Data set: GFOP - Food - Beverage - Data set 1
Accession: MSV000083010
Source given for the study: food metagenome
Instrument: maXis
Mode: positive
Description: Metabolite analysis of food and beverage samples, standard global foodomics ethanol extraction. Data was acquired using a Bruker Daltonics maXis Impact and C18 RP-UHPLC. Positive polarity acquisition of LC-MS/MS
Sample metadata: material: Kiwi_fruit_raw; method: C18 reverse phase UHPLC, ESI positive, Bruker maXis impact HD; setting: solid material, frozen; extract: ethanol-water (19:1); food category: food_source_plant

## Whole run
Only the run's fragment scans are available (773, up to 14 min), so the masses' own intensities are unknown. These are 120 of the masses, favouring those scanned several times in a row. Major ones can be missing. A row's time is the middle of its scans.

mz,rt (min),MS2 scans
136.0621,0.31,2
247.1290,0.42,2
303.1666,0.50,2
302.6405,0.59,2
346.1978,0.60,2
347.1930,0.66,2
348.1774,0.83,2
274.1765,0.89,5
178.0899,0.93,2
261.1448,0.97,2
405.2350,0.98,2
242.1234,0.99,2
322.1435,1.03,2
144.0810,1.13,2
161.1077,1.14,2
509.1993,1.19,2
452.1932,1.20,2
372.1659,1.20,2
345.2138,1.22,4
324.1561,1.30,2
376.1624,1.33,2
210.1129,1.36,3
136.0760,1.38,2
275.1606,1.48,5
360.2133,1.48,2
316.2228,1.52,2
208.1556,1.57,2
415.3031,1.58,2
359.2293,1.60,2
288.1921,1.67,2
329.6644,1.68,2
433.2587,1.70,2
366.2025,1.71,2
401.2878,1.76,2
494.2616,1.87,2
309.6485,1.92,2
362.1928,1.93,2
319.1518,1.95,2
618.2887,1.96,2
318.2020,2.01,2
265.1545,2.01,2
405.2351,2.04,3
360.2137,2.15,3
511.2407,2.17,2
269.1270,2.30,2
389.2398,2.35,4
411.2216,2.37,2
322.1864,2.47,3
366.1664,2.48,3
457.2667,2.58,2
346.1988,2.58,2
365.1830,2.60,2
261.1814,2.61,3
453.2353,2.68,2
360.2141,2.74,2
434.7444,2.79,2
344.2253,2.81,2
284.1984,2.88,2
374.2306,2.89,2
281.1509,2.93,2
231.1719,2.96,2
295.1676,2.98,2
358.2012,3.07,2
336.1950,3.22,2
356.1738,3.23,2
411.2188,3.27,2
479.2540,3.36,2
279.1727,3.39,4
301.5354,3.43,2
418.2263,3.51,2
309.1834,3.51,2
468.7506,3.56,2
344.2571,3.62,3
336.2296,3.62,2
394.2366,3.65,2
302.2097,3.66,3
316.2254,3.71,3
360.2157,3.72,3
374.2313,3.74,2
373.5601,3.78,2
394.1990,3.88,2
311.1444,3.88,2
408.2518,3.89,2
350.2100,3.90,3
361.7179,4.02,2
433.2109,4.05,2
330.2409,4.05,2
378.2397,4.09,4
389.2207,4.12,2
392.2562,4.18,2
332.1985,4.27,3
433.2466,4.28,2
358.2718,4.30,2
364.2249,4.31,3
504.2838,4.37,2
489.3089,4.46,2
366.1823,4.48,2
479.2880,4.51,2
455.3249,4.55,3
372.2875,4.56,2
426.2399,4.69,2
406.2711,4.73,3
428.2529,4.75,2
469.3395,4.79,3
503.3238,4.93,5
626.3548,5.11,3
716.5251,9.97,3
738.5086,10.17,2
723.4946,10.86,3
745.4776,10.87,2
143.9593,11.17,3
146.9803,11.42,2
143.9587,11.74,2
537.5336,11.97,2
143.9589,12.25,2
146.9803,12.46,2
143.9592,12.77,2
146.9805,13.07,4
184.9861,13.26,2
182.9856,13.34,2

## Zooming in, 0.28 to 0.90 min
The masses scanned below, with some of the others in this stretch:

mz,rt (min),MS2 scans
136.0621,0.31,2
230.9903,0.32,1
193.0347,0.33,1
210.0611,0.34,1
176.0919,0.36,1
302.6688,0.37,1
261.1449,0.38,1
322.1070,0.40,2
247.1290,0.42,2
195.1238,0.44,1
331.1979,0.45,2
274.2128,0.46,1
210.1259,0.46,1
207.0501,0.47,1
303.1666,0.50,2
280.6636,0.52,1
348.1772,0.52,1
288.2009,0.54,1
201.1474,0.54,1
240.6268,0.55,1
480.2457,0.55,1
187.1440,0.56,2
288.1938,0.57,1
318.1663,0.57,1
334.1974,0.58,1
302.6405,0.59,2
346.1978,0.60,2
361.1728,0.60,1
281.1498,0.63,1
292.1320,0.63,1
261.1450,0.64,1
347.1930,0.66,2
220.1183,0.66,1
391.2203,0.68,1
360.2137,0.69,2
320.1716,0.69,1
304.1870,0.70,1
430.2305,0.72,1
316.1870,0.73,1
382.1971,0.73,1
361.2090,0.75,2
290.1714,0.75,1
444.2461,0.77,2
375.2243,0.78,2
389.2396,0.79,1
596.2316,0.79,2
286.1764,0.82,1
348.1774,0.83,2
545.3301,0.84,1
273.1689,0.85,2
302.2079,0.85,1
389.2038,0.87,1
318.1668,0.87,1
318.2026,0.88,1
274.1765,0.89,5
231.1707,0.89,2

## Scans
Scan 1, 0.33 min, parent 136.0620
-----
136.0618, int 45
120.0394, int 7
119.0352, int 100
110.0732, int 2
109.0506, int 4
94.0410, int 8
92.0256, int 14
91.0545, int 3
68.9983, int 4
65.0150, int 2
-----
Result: Composition C5H6N5+; not identified further.
Assigned peaks:
m/z 136.0618 C5H6N5+ (precursor)
m/z 119.0352 C5H3N4+ loss of NH3
m/z 94.0410 C4H4N3+ loss of CH2N2
m/z 92.0256 C4H2N3+ loss of CH4N2

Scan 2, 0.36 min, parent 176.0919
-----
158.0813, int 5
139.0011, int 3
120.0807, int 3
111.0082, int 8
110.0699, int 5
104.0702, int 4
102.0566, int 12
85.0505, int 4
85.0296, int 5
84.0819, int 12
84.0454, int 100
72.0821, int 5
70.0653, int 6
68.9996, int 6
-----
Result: Tentatively Poly(gamma-ethyl L-glutamate), CCOC(=O)CCC(N)C(=O)O (C7H13NO4, [M+H]+). Likely class: Carboxylic acids and derivatives.
Assigned peaks:
m/z 158.0813 C7H12NO3+ loss of H2O
m/z 85.0296 C4H5O2+ loss of C3H9NO2
m/z 84.0819 C5H10N+ loss of C2H4O4
m/z 84.0454 C4H6NO+ loss of C3H8O3
m/z 70.0653 C4H8N+
Possible structures for C7H13NO4 [M+H]+ (probability):
Poly(gamma-ethyl L-glutamate), CCOC(=O)CCC(N)C(=O)O 0.65
4-amino-5-ethoxy-5-oxopentanoic acid, CCOC(=O)C(N)CCC(=O)O 0.05
something else 0.30

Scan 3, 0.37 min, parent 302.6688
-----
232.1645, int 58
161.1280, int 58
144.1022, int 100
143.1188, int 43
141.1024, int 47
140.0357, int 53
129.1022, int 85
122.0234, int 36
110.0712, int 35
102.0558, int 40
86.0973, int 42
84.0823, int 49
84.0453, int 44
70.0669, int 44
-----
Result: By mass alone: 102.0558 C4H8NO2+, 86.0973 C5H12N+, 84.0453 C4H6NO+. Often a marker: 86.0973 (leucine or isoleucine immonium), 84.0453 (glutamate or glutamine fragment); isomers are possible.

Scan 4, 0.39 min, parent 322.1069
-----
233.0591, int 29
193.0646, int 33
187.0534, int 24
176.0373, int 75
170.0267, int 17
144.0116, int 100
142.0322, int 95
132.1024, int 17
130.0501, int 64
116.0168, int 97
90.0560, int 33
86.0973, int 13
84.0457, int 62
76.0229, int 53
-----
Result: Tentatively COC(=O)CNC(=O)C(CS)NC(=O)CCC(N)C(=O)O or a related isomer (C11H19N3O6S, [M+H]+). Likely class: Carboxylic acids and derivatives.
Assigned peaks:
m/z 233.0591 C8H13N2O4S+ loss of C3H7NO2
m/z 193.0646 C6H13N2O3S+
m/z 187.0534 C7H11N2O2S+
m/z 176.0373 C6H10NO3S+
m/z 170.0267 C7H8NO2S+
m/z 144.0116 C5H6NO2S+
m/z 142.0322 C6H8NOS+
m/z 132.1024 C6H14NO2+
m/z 130.0501 C5H8NO3+
m/z 116.0168 C4H6NOS+
m/z 90.0560 C3H8NO2+
m/z 86.0973 C5H12N+
m/z 84.0457 C4H6NO+

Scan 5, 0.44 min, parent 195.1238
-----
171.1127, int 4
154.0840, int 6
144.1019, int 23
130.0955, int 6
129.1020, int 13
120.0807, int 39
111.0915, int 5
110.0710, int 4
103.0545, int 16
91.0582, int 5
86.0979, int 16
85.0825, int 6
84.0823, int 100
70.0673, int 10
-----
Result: Not annotated.

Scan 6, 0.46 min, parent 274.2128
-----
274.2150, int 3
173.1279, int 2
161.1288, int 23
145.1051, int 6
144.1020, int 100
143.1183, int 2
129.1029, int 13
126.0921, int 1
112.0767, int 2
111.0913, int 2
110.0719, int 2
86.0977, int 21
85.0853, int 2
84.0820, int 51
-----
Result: Ion C13H28N3O3+, likely [M+H]+ of C13H27N3O3; structure open. Likely class: Carboxylic acids and derivatives.
Assigned peaks:
m/z 274.2150 C13H28N3O3+ (precursor)
m/z 161.1288 C7H17N2O2+
m/z 144.1020 C7H14NO2+
m/z 86.0977 C5H12N+
m/z 84.0820 C5H10N+

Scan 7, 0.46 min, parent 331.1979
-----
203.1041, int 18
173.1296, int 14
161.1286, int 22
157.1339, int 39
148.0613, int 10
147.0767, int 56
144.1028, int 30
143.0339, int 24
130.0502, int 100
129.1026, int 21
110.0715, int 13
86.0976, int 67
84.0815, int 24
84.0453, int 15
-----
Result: Ion C14H27N4O5+, likely [M+H]+ of C14H26N4O5; structure open.
Assigned peaks:
m/z 203.1041 C8H15N2O4+
m/z 173.1296 C8H17N2O2+
m/z 161.1286 C7H17N2O2+
m/z 157.1339 C8H17N2O+
m/z 148.0613 C5H10NO4+
m/z 147.0767 C5H11N2O3+
m/z 144.1028 C7H14NO2+
m/z 143.0339 C6H7O4+
m/z 130.0502 C5H8NO3+
m/z 110.0715 C5H8N3+
m/z 86.0976 C5H12N+
m/z 84.0815 C5H10N+
m/z 84.0453 C4H6NO+
Possible structures for C14H26N4O5 [M+H]+ (probability):
Ala-Leu-Gln, CC(C)CC(NC(=O)C(C)N)C(=O)NC(CCC(N)=O)C(=O)O 0.24
Ala-Ile-Gln, CCC(C)C(NC(=O)C(C)N)C(=O)NC(CCC(N)=O)C(=O)O 0.11
something else 0.65

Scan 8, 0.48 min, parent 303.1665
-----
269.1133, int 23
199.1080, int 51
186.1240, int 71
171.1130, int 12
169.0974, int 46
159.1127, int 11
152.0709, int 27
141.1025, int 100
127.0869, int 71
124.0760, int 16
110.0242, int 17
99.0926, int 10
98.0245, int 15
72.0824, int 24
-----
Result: Tentatively Asn-Val-Ala, CC(NC(=O)C(NC(=O)C(N)CC(N)=O)C(C)C)C(=O)O or a related isomer (C12H22N4O5, [M+H]+).
Assigned peaks:
m/z 199.1080 C9H15N2O3+
m/z 186.1240 C8H16N3O2+
m/z 171.1130 C8H15N2O2+
m/z 169.0974 C8H13N2O2+
m/z 159.1127 C7H15N2O2+
m/z 152.0709 C8H10NO2+
m/z 141.1025 C7H13N2O+
m/z 127.0869 C6H11N2O+
m/z 124.0760 C7H10NO+
m/z 110.0242 C5H4NO2+
m/z 99.0926 C5H11N2+
m/z 98.0245 C4H4NO2+
Possible structures for C12H22N4O5 [M+H]+ (probability):
Asn-Val-Ala, CC(NC(=O)C(NC(=O)C(N)CC(N)=O)C(C)C)C(=O)O 0.32
something else 0.68

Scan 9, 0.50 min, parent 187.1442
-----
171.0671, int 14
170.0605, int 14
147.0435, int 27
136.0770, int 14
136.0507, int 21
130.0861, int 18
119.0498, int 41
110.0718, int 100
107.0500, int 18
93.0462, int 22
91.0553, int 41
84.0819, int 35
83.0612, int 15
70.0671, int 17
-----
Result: Best ion formula, uncertain: C9H19N2O2+.

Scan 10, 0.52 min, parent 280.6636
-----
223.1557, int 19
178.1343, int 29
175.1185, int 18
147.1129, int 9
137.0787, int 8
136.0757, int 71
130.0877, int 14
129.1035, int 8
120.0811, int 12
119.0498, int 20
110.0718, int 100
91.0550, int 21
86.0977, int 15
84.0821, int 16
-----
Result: Not annotated.

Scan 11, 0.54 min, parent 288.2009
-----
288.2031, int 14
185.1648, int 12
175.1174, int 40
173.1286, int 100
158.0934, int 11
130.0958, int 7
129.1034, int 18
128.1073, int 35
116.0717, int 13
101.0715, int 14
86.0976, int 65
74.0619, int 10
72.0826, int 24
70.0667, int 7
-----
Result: By mass alone: 116.0717 C5H10NO2+, 86.0976 C5H12N+. Often a marker: 86.0976 (leucine or isoleucine immonium); isomers are possible.

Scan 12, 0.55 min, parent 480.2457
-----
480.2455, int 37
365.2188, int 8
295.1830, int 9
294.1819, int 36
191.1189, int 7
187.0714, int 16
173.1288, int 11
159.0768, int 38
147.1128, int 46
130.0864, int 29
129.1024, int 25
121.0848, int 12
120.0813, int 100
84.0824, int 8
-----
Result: Ion C22H34N5O7+, likely [M+H]+ of C22H33N5O7; structure open. Likely class: Polypeptides.
Assigned peaks:
m/z 365.2188 C18H29N4O4+
m/z 294.1819 C15H24N3O3+
m/z 191.1189 C11H15N2O+
m/z 187.0714 C7H11N2O4+
m/z 173.1288 C8H17N2O2+
m/z 159.0768 C6H11N2O3+
m/z 147.1128 C6H15N2O2+
m/z 130.0864 C6H12NO2+

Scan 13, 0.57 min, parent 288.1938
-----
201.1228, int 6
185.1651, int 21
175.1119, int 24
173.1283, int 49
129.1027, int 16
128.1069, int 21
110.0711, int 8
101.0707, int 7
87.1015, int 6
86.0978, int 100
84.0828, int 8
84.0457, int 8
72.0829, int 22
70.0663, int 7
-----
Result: Ion C13H26N3O4+, likely [M+H]+ of C13H25N3O4; structure open.
Assigned peaks:
m/z 185.1651 C10H21N2O+
m/z 175.1119 C12H15O+
m/z 173.1283 C8H17N2O2+
m/z 128.1069 C7H14NO+
m/z 110.0711 C5H8N3+
m/z 101.0707 C4H9N2O+
m/z 84.0457 C4H6NO+
m/z 70.0663 C4H8N+

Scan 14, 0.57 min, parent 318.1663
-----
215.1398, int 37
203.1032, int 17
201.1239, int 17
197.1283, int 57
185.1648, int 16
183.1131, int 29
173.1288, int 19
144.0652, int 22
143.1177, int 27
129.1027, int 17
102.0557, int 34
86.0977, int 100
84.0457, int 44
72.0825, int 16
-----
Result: Ion C13H24N3O6+, likely [M+H]+ of C13H23N3O6; structure open.
Assigned peaks:
m/z 215.1398 C10H19N2O3+
m/z 203.1032 C8H15N2O4+
m/z 201.1239 C9H17N2O3+
m/z 197.1283 C10H17N2O2+
m/z 185.1648 C10H21N2O+
m/z 183.1131 C9H15N2O2+
m/z 173.1288 C8H17N2O2+
m/z 144.0652 C6H10NO3+
m/z 143.1177 C7H15N2O+
m/z 102.0557 C4H8NO2+
m/z 86.0977 C5H12N+
m/z 84.0457 C4H6NO+

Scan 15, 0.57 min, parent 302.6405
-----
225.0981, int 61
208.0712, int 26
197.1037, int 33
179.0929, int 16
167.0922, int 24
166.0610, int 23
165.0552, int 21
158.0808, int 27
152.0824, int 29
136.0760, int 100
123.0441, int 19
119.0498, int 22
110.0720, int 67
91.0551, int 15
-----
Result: By mass alone: 91.0551 C7H7+. Often a marker: 91.0551 (benzyl or tropylium); isomers are possible.

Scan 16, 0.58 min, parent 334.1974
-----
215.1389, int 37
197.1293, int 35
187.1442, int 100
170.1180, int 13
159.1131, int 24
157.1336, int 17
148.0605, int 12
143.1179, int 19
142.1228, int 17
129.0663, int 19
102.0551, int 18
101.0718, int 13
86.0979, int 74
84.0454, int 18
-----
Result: Ion C14H28N3O6+, likely [M+H]+ of C14H27N3O6; structure open.
Assigned peaks:
m/z 215.1389 C10H19N2O3+
m/z 197.1293 C10H17N2O2+
m/z 187.1442 C9H19N2O2+
m/z 170.1180 C9H16NO2+
m/z 159.1131 C7H15N2O2+
m/z 157.1336 C8H17N2O+
m/z 148.0605 C5H10NO4+
m/z 143.1179 C7H15N2O+
m/z 142.1228 C8H16NO+
m/z 129.0663 C5H9N2O2+
m/z 102.0551 C4H8NO2+
m/z 101.0718 C4H9N2O+
m/z 84.0454 C4H6NO+
Possible structures for C14H27N3O6 [M+H]+ (probability):
Leu-Thr-Thr, CC(C)CC(N)C(=O)NC(C(=O)NC(C(=O)O)C(C)O)C(C)O 0.14
Ile-Thr-Thr, CCC(C)C(N)C(=O)NC(C(=O)NC(C(=O)O)C(C)O)C(C)O 0.09
something else 0.77

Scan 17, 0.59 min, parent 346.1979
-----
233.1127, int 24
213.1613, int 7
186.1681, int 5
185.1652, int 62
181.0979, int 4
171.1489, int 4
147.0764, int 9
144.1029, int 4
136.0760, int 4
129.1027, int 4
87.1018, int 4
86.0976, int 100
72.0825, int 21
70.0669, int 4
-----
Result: Ion C15H28N3O6+, likely [M+H]+ of C15H27N3O6; structure open. Likely class: Polypeptides.
Assigned peaks:
m/z 233.1127 C9H17N2O5+
m/z 213.1613 C11H21N2O2+
m/z 185.1652 C10H21N2O+
m/z 171.1489 C9H19N2O+
m/z 147.0764 C5H11N2O3+
m/z 144.1029 C7H14NO2+
m/z 86.0976 C5H12N+

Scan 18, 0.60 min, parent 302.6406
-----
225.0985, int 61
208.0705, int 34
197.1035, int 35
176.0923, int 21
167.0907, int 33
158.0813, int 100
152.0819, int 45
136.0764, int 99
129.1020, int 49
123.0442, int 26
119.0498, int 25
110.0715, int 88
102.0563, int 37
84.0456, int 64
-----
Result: By mass alone: 102.0563 C4H8NO2+, 84.0456 C4H6NO+. Often a marker: 84.0456 (glutamate or glutamine fragment); isomers are possible.

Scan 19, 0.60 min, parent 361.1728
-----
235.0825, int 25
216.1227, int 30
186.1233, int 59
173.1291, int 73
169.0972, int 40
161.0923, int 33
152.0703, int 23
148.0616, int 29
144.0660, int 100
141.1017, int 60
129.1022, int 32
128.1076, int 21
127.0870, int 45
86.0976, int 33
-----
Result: By mass alone: 161.0923 C6H13N2O3+, 144.0660 C6H10NO3+, 86.0976 C5H12N+. Often a marker: 86.0976 (leucine or isoleucine immonium); isomers are possible.

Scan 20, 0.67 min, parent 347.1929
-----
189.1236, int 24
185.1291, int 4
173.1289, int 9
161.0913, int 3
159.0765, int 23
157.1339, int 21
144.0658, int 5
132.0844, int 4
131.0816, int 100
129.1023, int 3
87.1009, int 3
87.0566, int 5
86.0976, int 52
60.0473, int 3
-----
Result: Ion C14H27N4O6+, likely [M+H]+ of C14H26N4O6; structure open. Likely class: Polypeptides.
Assigned peaks:
m/z 189.1236 C8H17N2O3+
m/z 185.1291 C9H17N2O2+
m/z 173.1289 C8H17N2O2+
m/z 159.0765 C6H11N2O3+
m/z 157.1339 C8H17N2O+
m/z 144.0658 C6H10NO3+
m/z 131.0816 C5H11N2O2+
m/z 87.0566 C3H7N2O+
m/z 86.0976 C5H12N+

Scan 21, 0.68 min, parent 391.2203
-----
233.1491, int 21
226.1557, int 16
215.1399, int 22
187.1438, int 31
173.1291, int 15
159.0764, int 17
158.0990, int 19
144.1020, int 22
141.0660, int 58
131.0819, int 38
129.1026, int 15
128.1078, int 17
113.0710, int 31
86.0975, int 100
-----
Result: By mass alone: 159.0764 C6H11N2O3+, 141.0660 C6H9N2O2+, 131.0819 C5H11N2O2+, 128.1078 C7H14NO+, 113.0710 C5H9N2O+, 86.0975 C5H12N+. Often a marker: 86.0975 (leucine or isoleucine immonium); isomers are possible. Ranked ion formulas (unconfirmed): C16H31N4O7+, score 0.30.

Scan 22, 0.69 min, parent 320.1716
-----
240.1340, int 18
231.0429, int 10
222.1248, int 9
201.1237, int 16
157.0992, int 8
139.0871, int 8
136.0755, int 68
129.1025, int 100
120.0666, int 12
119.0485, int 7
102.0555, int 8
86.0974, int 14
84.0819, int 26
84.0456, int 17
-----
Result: By mass alone: 102.0555 C4H8NO2+, 86.0974 C5H12N+, 84.0819 C5H10N+, 84.0456 C4H6NO+. Often a marker: 84.0819 (lysine or pipecolate immonium), 84.0456 (glutamate or glutamine fragment); isomers are possible.

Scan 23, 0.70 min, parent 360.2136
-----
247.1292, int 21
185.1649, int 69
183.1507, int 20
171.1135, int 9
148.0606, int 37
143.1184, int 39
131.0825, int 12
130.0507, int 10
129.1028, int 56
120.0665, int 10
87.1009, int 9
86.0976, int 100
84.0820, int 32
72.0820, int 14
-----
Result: Ion C16H30N3O6+, likely [M+H]+ of C16H29N3O6; structure open. Likely class: Polypeptides.
Assigned peaks:
m/z 247.1292 C10H19N2O5+
m/z 185.1649 C10H21N2O+
m/z 183.1507 C10H19N2O+
m/z 171.1135 C8H15N2O2+
m/z 148.0606 C5H10NO4+
m/z 143.1184 C7H15N2O+
m/z 131.0825 C5H11N2O2+
m/z 130.0507 C5H8NO3+
m/z 86.0976 C5H12N+
m/z 84.0820 C5H10N+
m/z 72.0820 C4H10N+
Possible structures for C16H29N3O6 [M+H]+ (probability):
Val-Ile-Glu, CCC(C)C(NC(=O)C(N)C(C)C)C(=O)NC(CCC(=O)O)C(=O)O 0.06
Leu-Val-Glu, CC(C)CC(N)C(=O)NC(C(=O)NC(CCC(=O)O)C(=O)O)C(C)C 0.04
Ile-Val-Glu, CCC(C)C(N)C(=O)NC(C(=O)NC(CCC(=O)O)C(=O)O)C(C)C 0.04
something else 0.86

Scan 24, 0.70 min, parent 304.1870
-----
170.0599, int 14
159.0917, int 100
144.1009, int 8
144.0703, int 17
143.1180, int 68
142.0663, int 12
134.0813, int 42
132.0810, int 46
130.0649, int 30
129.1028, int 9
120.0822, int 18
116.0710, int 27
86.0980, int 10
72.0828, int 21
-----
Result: Best ion formula, uncertain: C13H26N3O5+.
Assigned peaks:
m/z 159.0917 C10H11N2+
m/z 143.1180 C7H15N2O+
m/z 142.0663 C10H8N+
m/z 134.0813 C5H12NO3+
m/z 132.0810 C9H10N+
m/z 130.0649 C9H8N+
m/z 116.0710 C5H10NO2+

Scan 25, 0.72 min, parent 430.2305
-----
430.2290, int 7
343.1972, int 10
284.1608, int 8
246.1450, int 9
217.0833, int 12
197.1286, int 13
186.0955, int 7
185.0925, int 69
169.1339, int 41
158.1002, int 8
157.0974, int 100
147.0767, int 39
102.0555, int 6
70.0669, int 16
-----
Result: Ion C18H32N5O7+, likely [M+H]+ of C18H31N5O7; structure open. Likely class: Polypeptides.
Assigned peaks:
m/z 430.2290 C18H32N5O7+ (precursor)
m/z 343.1972 C15H27N4O5+ loss of C3H5NO2
m/z 284.1608 C13H22N3O4+
m/z 246.1450 C10H20N3O4+
m/z 217.0833 C8H13N2O5+
m/z 197.1286 C10H17N2O2+
m/z 185.0925 C8H13N2O3+
m/z 169.1339 C9H17N2O+
m/z 157.0974 C7H13N2O2+
m/z 147.0767 C5H11N2O3+
m/z 102.0555 C4H8NO2+
Possible structures for C18H31N5O7 [M+H]+ (probability):
CC(C)C(NC(=O)C1CCCN1C(=O)C(N)CO)C(=O)NC(CCC(N)=O)C(=O)O (in silico) 0.19
something else 0.81

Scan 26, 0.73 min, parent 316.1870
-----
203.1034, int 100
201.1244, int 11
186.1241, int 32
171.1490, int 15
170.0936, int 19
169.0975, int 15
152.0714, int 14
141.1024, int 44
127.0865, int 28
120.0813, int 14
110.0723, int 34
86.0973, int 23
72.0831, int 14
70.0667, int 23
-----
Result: Ion C14H26N3O5+, likely [M+H]+ of C14H25N3O5; structure open.
Assigned peaks:
m/z 203.1034 C8H15N2O4+
m/z 201.1244 C9H17N2O3+
m/z 186.1241 C8H16N3O2+
m/z 171.1490 C9H19N2O+
m/z 170.0936 C7H12N3O2+
m/z 169.0975 C8H13N2O2+
m/z 152.0714 C8H10NO2+
m/z 141.1024 C7H13N2O+
m/z 127.0865 C6H11N2O+
m/z 110.0723 C5H8N3+
m/z 86.0973 C5H12N+
Possible structures for C14H25N3O5 [M+H]+ (probability):
Leu-Ser-Pro, CC(C)CC(N)C(=O)NC(CO)C(=O)N1CCCC1C(=O)O 0.05
Leu-Pro-Ser, CC(C)CC(N)C(=O)N1CCCC1C(=O)NC(CO)C(=O)O 0.04
Ile-Pro-Ser, CCC(C)C(N)C(=O)N1CCCC1C(=O)NC(CO)C(=O)O 0.04
something else 0.87

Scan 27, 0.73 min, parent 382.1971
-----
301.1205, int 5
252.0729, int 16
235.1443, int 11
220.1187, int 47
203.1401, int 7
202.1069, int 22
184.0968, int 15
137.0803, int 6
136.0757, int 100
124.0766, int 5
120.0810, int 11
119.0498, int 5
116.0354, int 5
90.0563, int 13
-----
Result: Elutes with scan 23, and together they fit one molecule, C16H29N3O6, as [M+H]+ there and [M+Na]+ here. So this ion is probably C16H29N3NaO6+.
Assigned peaks:
m/z 252.0729 C9H13N2NaO5+•
m/z 235.1443 C13H19N2O2+
m/z 220.1187 C9H18NO5+
m/z 203.1401 C9H19N2O3+
m/z 184.0968 C9H14NO3+
m/z 124.0766 C7H10NO+
m/z 119.0498 C8H7O+
m/z 116.0354 C4H6NO3+

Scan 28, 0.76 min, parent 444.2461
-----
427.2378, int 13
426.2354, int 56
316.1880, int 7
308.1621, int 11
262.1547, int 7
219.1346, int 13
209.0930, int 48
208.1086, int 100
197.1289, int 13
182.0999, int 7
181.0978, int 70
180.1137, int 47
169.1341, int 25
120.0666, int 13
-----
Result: Ion C19H34N5O7+, likely [M+H]+ of C19H33N5O7; structure open.
Assigned peaks:
m/z 426.2354 C19H32N5O6+ loss of H2O
m/z 316.1880 C14H26N3O5+
m/z 308.1621 C15H22N3O4+
m/z 262.1547 C14H20N3O2+
m/z 219.1346 C9H19N2O4+
m/z 209.0930 C10H13N2O3+
m/z 208.1086 C10H14N3O2+
m/z 197.1289 C10H17N2O2+
m/z 181.0978 C9H13N2O2+
m/z 180.1137 C9H14N3O+
m/z 169.1341 C9H17N2O+
Possible structures for C19H33N5O7 [M+H]+ (probability):
CC(C)C(NC(=O)C1CCCN1C(=O)C(N)CCC(N)=O)C(=O)NC(C(=O)O)C(C)O (in silico) 0.12
something else 0.88

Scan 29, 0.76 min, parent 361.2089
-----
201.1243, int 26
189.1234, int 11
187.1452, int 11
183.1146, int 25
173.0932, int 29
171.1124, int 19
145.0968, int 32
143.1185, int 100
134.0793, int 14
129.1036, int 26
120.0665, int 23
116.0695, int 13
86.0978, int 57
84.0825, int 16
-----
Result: Ion C15H29N4O6+, likely [M+H]+ of C15H28N4O6; structure open.
Assigned peaks:
m/z 201.1243 C9H17N2O3+
m/z 189.1234 C8H17N2O3+
m/z 187.1452 C9H19N2O2+
m/z 183.1146 C9H15N2O2+
m/z 173.0932 C7H13N2O3+
m/z 171.1124 C8H15N2O2+
m/z 145.0968 C6H13N2O2+
m/z 143.1185 C7H15N2O+

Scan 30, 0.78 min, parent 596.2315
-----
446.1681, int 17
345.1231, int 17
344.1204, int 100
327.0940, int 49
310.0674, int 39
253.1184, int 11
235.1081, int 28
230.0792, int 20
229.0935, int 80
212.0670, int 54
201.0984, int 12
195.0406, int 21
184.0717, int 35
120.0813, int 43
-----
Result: Ranked ion formulas (unconfirmed): C23H38N3O15+, score 0.70. The first would be C23H37N3O15 as [M+H]+. Assuming C23H38N3O15+: peaks explained: 446.1681 C19H28NO11+, 344.1204 C11H22NO11+, 327.0940 C11H19O11+, 310.0674 C12H12N3O7+, 253.1184 C12H17N2O4+, 235.1081 C12H15N2O3+, 229.0935 C7H17O8+, 212.0670 C8H10N3O4+, 195.0406 C8H7N2O4+, 184.0717 C7H10N3O3+.

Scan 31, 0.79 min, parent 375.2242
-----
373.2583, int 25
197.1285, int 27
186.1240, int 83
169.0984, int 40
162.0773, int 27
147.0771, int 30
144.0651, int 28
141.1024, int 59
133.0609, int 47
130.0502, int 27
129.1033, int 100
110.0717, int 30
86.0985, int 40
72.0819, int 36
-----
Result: Best ion formula, uncertain: C16H31N4O6+.
Assigned peaks:
m/z 197.1285 C10H17N2O2+
m/z 186.1240 C8H16N3O2+
m/z 169.0984 C8H13N2O2+
m/z 162.0773 C6H12NO4+
m/z 147.0771 C5H11N2O3+
m/z 144.0651 C6H10NO3+
m/z 141.1024 C7H13N2O+
m/z 133.0609 C4H9N2O3+
m/z 130.0502 C5H8NO3+
m/z 110.0717 C5H8N3+
m/z 72.0819 C4H10N+

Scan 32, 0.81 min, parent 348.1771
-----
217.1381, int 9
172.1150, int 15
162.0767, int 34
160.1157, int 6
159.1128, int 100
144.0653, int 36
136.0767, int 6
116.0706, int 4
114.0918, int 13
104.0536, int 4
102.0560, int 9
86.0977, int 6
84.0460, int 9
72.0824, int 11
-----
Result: Ion C14H26N3O7+, likely [M+H]+ of C14H25N3O7; structure open.
Assigned peaks:
m/z 162.0767 C6H12NO4+
m/z 159.1128 C7H15N2O2+
m/z 144.0653 C6H10NO3+
m/z 116.0706 C5H10NO2+
m/z 114.0918 C6H12NO+
m/z 102.0560 C4H8NO2+
m/z 86.0977 C5H12N+

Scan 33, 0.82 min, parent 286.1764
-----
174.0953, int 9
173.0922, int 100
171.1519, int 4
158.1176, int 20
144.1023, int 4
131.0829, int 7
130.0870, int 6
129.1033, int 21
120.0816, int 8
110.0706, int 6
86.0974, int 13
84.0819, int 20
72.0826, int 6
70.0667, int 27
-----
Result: Ion C13H24N3O4+, likely [M+H]+ of C13H23N3O4; structure open. Likely class: Carboxylic acids and derivatives.
Assigned peaks:
m/z 173.0922 C7H13N2O3+
m/z 158.1176 C8H16NO2+
m/z 144.1023 C7H14NO2+
m/z 131.0829 C5H11N2O2+
m/z 130.0870 C6H12NO2+
m/z 86.0974 C5H12N+
m/z 84.0819 C5H10N+
Possible structures for C13H23N3O4 [M+H]+ (probability):
Leu-Pro-Gly, CC(C)CC(N)C(=O)N1CCCC1C(=O)NCC(=O)O 0.31
Ile-Pro-Gly, CCC(C)C(N)C(=O)N1CCCC1C(=O)NCC(=O)O 0.10
CC(C)CC(N)C(=O)NCC(=O)N1CCCC1C(=O)O 0.04
something else 0.55

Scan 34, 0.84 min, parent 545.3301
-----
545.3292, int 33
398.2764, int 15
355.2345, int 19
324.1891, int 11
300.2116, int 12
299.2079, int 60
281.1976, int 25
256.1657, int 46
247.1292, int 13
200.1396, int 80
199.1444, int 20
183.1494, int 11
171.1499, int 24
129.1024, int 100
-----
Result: Best ion formula, uncertain: C24H45N6O8+.
Assigned peaks:
m/z 545.3292 C24H45N6O8+ (precursor)
m/z 324.1891 C11H26N5O6+
m/z 299.2079 C14H27N4O3+
m/z 256.1657 C12H22N3O3+
m/z 247.1292 C10H19N2O5+
m/z 200.1396 C9H18N3O2+
m/z 199.1444 C10H19N2O2+
m/z 183.1494 C10H19N2O+
m/z 171.1499 C9H19N2O+
Possible structures for C24H44N6O8 [M+H]+ (probability):
CCC(C)C(NC(=O)C(C)NC(=O)C(CCCCN)NC(=O)C(NC(=O)C(N)CC(=O)O)C(C)C)C(=O)O 0.08
CCC(C)C(NC(=O)C(CC(=O)O)NC(=O)C(NC(=O)C(C)NC(=O)C(N)CCCCN)C(C)C)C(=O)O (in silico) 0.05
something else 0.87

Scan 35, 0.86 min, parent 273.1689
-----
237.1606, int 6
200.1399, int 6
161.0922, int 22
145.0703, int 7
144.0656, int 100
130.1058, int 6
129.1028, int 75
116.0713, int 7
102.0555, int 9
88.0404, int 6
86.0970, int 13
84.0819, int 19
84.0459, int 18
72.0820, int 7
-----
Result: By mass alone: 86.0970 C5H12N+, 84.0819 C5H10N+, 72.0820 C4H10N+. Often a marker: 84.0819 (lysine or pipecolate immonium); isomers are possible.

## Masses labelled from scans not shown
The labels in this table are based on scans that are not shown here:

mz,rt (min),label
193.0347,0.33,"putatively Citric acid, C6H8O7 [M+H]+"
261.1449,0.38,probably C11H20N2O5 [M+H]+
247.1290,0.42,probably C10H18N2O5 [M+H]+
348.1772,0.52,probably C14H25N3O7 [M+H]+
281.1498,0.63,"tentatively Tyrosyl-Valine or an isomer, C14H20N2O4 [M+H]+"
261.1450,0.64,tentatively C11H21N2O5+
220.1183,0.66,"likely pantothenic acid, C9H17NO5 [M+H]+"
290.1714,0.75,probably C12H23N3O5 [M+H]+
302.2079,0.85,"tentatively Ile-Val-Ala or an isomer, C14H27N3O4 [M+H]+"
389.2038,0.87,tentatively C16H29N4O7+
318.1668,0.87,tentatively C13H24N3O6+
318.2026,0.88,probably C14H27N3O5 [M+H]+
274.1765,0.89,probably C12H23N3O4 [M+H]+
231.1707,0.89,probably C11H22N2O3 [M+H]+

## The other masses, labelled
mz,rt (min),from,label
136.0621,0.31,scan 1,C5H6N5+
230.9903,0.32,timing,probably [M+K]+ of the molecule that gives 193.0347 (putatively Citric acid)
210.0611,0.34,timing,probably [M+NH4]+ of the molecule that gives 193.0347 (putatively Citric acid)
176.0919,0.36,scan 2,"tentatively Poly(gamma-ethyl L-glutamate), C7H13NO4 [M+H]+"
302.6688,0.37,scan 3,no label
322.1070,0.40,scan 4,"tentatively COC(=O)CNC(=O)C(CS)NC(=O)CCC(N)C(=O)O or an isomer, C11H19N3O6S [M+H]+"
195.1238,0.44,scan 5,no label
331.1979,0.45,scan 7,probably C14H26N4O5 [M+H]+
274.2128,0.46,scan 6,probably C13H27N3O3 [M+H]+
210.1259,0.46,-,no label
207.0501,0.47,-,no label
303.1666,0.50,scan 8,"tentatively Asn-Val-Ala or an isomer, C12H22N4O5 [M+H]+"
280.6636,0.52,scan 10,no label
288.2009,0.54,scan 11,no label
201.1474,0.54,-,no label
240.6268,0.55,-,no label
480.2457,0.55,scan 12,probably C22H33N5O7 [M+H]+
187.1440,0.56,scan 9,tentatively C9H19N2O2+
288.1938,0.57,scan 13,probably C13H25N3O4 [M+H]+
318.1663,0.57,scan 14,probably C13H23N3O6 [M+H]+
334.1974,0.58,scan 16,probably C14H27N3O6 [M+H]+
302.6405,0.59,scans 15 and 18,no label
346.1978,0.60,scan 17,probably C15H27N3O6 [M+H]+
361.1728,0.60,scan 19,no label
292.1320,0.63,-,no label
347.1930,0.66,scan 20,probably C14H26N4O6 [M+H]+
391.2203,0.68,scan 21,no label
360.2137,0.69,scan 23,probably C16H29N3O6 [M+H]+
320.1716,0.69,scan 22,no label
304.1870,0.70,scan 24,tentatively C13H26N3O5+
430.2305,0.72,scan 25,probably C18H31N5O7 [M+H]+
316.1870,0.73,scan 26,probably C14H25N3O5 [M+H]+
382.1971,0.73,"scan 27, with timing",probably [M+Na]+ of the molecule that gives 360.2137 (C16H29N3O6)
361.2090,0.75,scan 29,probably C15H28N4O6 [M+H]+
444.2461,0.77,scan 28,probably C19H33N5O7 [M+H]+
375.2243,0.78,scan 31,tentatively C16H31N4O6+
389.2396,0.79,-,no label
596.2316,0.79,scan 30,no label
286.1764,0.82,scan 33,probably C13H23N3O4 [M+H]+
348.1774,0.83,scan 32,probably C14H25N3O7 [M+H]+
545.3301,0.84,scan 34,tentatively C24H45N6O8+
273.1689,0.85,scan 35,no label

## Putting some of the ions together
- At 0.33 min, 3 masses probably come from one molecule, putatively Citric acid (C6H8O7): 193.0347 [M+H]+, 210.0611 [M+NH4]+ and 230.9903 [M+K]+.
- At 0.69 min, 2 masses probably come from one molecule, C16H29N3O6: 360.2137 [M+H]+ and 382.1971 [M+Na]+.